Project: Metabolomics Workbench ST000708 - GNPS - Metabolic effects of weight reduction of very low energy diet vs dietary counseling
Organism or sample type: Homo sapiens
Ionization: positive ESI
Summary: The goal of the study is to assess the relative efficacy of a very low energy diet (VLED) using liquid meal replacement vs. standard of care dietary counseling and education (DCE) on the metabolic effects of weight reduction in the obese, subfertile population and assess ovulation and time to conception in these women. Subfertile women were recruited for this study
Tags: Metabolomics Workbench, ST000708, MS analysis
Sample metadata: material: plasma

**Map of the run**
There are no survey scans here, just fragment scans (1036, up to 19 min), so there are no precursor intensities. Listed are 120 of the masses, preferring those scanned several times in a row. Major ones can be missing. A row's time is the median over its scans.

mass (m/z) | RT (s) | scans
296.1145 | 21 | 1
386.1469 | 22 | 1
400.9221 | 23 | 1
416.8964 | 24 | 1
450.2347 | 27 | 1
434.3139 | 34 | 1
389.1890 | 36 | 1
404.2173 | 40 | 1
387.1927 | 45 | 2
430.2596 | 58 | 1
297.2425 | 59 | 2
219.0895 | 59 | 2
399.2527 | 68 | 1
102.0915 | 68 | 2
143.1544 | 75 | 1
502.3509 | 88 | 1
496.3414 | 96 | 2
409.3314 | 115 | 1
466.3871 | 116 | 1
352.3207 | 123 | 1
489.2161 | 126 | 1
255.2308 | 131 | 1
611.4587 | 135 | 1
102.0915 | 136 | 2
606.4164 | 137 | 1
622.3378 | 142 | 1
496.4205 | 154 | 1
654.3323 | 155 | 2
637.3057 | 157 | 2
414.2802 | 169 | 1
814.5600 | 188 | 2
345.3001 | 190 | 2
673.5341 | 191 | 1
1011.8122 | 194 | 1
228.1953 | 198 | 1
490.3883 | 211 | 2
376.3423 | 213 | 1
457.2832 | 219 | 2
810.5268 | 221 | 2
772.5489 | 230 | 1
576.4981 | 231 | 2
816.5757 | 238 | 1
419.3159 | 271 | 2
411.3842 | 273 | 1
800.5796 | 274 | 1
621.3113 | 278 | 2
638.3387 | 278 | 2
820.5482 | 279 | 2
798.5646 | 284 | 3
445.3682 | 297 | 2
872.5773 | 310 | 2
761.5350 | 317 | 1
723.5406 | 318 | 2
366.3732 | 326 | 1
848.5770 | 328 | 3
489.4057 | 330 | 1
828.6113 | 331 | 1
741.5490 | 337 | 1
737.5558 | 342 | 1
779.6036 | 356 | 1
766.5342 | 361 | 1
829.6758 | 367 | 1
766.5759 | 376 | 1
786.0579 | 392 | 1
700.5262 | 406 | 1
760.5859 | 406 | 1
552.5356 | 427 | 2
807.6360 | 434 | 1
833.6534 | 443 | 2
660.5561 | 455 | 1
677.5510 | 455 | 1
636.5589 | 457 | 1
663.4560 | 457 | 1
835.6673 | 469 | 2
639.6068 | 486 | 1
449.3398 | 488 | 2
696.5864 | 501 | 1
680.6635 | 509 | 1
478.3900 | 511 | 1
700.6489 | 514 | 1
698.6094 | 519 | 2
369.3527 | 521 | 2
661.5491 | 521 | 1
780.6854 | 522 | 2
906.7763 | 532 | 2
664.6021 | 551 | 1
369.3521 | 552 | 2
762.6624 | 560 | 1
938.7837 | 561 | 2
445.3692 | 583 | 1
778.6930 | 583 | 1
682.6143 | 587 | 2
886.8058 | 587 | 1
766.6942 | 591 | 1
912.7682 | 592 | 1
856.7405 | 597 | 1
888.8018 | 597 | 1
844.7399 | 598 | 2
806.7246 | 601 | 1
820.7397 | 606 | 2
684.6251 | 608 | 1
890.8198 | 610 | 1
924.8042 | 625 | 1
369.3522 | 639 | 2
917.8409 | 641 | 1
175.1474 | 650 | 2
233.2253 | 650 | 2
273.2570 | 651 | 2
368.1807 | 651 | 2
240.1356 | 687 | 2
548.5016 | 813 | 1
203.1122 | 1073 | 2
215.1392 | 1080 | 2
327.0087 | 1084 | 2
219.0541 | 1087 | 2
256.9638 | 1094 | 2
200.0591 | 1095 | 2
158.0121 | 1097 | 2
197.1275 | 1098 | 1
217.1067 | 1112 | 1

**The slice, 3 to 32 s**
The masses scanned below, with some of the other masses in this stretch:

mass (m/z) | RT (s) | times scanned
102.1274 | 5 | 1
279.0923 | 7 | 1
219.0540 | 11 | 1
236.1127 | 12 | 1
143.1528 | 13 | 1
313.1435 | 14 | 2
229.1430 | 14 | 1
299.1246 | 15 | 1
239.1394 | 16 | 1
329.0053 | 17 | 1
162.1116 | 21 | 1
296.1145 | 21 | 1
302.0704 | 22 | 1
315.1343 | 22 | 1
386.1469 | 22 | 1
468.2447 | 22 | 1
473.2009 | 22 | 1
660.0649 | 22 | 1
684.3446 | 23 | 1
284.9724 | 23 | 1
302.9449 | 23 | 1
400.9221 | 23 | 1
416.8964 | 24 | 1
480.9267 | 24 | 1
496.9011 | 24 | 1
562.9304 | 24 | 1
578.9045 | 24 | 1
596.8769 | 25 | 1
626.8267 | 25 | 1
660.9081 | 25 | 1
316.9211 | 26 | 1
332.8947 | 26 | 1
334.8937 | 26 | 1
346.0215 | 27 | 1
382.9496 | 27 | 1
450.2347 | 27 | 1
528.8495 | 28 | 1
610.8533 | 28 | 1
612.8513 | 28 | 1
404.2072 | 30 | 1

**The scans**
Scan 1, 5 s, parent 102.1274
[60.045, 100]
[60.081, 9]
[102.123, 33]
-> Ion formula probably C6H16N+.

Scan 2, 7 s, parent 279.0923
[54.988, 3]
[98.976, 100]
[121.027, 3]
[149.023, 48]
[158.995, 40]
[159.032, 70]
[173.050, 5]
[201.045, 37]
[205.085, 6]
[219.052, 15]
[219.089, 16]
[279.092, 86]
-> Reads as metal adduct ion. (p = 0.56)

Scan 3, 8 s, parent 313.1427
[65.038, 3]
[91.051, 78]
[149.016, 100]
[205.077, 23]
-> Ion formula probably C19H21O4+. Some main peaks are unassigned, so the spectrum may be mixed.

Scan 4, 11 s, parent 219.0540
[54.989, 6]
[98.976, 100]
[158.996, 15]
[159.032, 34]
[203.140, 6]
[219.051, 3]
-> Reads as metal adduct ion. (p = 0.60)

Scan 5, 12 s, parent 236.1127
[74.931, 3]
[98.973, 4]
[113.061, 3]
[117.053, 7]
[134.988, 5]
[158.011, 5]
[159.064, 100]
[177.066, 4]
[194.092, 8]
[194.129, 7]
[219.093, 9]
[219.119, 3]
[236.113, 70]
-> Likely triacetin, CC(=O)OCC(COC(C)=O)OC(C)=O or a close isomer (C9H14O6, [M+NH4]+). (p = 0.77).
Candidates for C9H14O6 [M+NH4]+, with the chance of each:
  39% triacetin, CC(=O)OCC(COC(C)=O)OC(C)=O
  61% none of these
Peaks:
  236.113 = C9H18NO6+ precursor
  159.064 = C7H11O4+ (loss of C2H7NO2)

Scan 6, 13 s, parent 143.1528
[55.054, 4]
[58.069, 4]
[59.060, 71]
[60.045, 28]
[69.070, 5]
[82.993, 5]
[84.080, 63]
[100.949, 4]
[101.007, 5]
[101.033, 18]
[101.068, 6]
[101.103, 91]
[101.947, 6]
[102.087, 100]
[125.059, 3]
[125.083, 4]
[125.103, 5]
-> Mass differences fit C3H9N to 84.080. Small ions: 69.070 C5H9+, 59.060 C2H7N2+.

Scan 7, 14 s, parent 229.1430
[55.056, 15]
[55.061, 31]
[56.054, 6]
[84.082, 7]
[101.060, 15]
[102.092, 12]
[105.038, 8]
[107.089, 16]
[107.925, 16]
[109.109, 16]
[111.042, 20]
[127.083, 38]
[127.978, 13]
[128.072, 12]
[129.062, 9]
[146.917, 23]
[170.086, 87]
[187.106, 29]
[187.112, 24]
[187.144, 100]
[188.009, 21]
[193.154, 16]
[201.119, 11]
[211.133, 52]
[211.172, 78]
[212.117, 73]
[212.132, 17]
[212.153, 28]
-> Mass differences fit NH3 to 212.117, H2O to 211.133.

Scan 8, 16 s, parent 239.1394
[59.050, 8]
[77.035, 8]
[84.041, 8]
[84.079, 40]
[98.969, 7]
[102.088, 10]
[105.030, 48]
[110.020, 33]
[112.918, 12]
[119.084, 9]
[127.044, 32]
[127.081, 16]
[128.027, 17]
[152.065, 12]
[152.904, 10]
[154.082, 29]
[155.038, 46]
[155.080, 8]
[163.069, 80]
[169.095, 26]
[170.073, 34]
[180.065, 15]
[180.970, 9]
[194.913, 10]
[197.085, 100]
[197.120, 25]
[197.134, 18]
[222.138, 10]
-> Mass differences fit C3H9N to 180.065. Small ions: 59.050 C3H7O+.

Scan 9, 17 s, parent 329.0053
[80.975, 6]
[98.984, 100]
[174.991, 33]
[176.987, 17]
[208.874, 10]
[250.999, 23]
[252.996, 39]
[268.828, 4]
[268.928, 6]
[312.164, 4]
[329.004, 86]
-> Ion formula probably C9H19Cl3O4P+. The selected precursor is its M+2 isotope peak.

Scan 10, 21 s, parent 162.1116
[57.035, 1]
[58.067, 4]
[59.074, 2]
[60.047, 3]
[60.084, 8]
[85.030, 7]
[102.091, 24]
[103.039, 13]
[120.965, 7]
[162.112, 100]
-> Composition C7H16NO3+; not identified further. (p = 1.00).
Peaks:
  162.112 = C7H16NO3+ precursor
  103.039 = C4H7O3+ (loss of C3H9N)
  102.091 = C5H12NO+ (loss of C2H4O2)

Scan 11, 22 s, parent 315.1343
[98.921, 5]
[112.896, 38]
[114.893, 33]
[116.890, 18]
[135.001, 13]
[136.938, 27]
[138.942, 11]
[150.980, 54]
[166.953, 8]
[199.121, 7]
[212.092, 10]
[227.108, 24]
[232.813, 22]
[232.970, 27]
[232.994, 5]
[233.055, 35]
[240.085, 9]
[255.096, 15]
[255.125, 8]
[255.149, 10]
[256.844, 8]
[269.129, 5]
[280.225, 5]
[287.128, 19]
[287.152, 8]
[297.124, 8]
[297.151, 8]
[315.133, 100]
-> Ion formula probably C17H19N2O4+. This scan alone may not settle the call.

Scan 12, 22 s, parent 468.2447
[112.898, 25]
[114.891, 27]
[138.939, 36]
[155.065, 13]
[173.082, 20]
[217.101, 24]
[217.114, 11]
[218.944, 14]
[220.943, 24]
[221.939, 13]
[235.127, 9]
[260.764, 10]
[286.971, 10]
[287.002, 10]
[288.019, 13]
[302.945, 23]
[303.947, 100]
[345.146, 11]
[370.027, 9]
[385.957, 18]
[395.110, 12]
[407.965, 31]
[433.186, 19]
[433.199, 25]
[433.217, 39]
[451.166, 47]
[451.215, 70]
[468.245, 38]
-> Ion formula probably C20H38NO11+. This scan alone may not settle the call. Some main peaks are unassigned, so the spectrum may be mixed.

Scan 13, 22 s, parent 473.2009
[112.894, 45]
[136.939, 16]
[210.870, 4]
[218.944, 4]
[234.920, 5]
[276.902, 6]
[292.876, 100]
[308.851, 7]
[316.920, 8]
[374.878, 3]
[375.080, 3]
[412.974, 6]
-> Ion formula probably C20H34NaO11+. Another ion of the same compound would help confirm this.

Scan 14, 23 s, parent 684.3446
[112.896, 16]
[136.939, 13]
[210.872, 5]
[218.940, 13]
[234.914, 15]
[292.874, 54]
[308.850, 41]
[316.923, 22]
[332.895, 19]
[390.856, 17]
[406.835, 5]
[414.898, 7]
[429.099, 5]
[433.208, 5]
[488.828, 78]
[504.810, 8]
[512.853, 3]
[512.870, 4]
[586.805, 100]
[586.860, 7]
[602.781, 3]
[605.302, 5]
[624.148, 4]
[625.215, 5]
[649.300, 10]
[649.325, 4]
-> Composition C30H54NO16+; not identified further. This scan alone may not settle the call. Some main peaks are unassigned, so the spectrum may be mixed.

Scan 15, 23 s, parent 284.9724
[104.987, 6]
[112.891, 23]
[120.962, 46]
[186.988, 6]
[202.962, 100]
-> Reads as inorganic or metal-containing ion. (p = 0.80)

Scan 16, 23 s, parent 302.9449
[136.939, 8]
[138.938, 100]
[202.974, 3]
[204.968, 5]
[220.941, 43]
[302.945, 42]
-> Reads as inorganic or metal-containing ion. (p = 0.80)

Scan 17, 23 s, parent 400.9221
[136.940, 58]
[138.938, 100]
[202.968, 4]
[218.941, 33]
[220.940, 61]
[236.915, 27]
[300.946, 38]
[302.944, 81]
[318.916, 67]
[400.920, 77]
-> Reads as inorganic or metal-containing ion. (p = 0.80)

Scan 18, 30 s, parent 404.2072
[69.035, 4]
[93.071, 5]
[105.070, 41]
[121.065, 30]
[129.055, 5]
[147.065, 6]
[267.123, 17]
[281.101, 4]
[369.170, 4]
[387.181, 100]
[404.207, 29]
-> Likely formula C22H26O6 ([M+NH4]+, ion C22H30NO6+). (p = 0.99).
Candidates for C22H26O6 [M+NH4]+, with the chance of each:
  47% Cc1ccc(C2OC3COC(c4ccc(C)cc4)OC3C(C(O)CO)O2)cc1
  6% Cc1cccc(C2OC3COC(c4cccc(C)c4)OC3C(C(O)CO)O2)c1
  5% Cc1ccccc1C1OC2COC(c3ccccc3C)OC2C(C(O)CO)O1
  4% Cc1ccc(C2OCC(C3OC(c4ccc(C)cc4)OC3C(O)CO)O2)cc1
  38% none of these
Peaks:
  404.207 = C22H30NO6+ precursor
  387.181 = C22H27O6+ (loss of NH3)
  267.123 = C14H19O5+
  147.065 = C6H11O4+
  129.055 = C6H9O3+
  121.065 = C8H9O+
  105.070 = C8H9+
  93.071 = C7H9+

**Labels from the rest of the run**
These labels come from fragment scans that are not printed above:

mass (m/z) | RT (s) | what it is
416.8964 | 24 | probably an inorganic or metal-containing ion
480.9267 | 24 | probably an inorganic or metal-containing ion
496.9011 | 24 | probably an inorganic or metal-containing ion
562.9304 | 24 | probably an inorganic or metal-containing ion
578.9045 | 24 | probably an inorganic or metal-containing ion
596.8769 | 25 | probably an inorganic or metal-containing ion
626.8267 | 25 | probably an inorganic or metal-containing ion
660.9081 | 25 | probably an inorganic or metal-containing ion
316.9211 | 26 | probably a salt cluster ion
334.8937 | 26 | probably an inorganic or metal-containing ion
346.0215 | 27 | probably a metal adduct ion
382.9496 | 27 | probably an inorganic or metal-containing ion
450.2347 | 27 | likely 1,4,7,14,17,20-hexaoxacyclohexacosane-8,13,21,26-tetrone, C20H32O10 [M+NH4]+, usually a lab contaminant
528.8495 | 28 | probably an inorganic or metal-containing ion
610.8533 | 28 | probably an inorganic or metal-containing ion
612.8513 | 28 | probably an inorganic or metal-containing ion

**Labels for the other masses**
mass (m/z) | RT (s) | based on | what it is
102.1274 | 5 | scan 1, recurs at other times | tentatively C6H16N+ (perhaps background, or a peak's tail)
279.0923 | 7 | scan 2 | probably a metal adduct ion
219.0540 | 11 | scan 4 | probably a metal adduct ion
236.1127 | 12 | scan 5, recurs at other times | likely triacetin or an isomer, C9H14O6 [M+NH4]+ (perhaps background, or a peak's tail)
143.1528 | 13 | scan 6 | no label
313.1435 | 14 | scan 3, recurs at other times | tentatively C19H21O4+ (the spectrum may be mixed) (perhaps background, or a peak's tail)
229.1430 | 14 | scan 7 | no label
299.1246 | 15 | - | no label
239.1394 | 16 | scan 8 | no label
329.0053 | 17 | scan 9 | perhaps an isotope peak of C9H19Cl3O4P+
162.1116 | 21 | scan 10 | C7H16NO3+
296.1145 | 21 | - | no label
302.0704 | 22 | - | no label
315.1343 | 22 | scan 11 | tentatively C17H19N2O4+
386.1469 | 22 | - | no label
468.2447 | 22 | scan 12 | tentatively C20H38NO11+ (the spectrum may be mixed)
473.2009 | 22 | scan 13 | tentatively C20H34NaO11+
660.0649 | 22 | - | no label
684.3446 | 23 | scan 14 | probably C30H54NO16+ (the spectrum may be mixed)
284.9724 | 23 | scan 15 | probably an inorganic or metal-containing ion
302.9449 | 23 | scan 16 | probably an inorganic or metal-containing ion
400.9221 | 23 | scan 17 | probably an inorganic or metal-containing ion
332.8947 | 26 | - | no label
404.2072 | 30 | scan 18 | probably C22H26O6 [M+NH4]+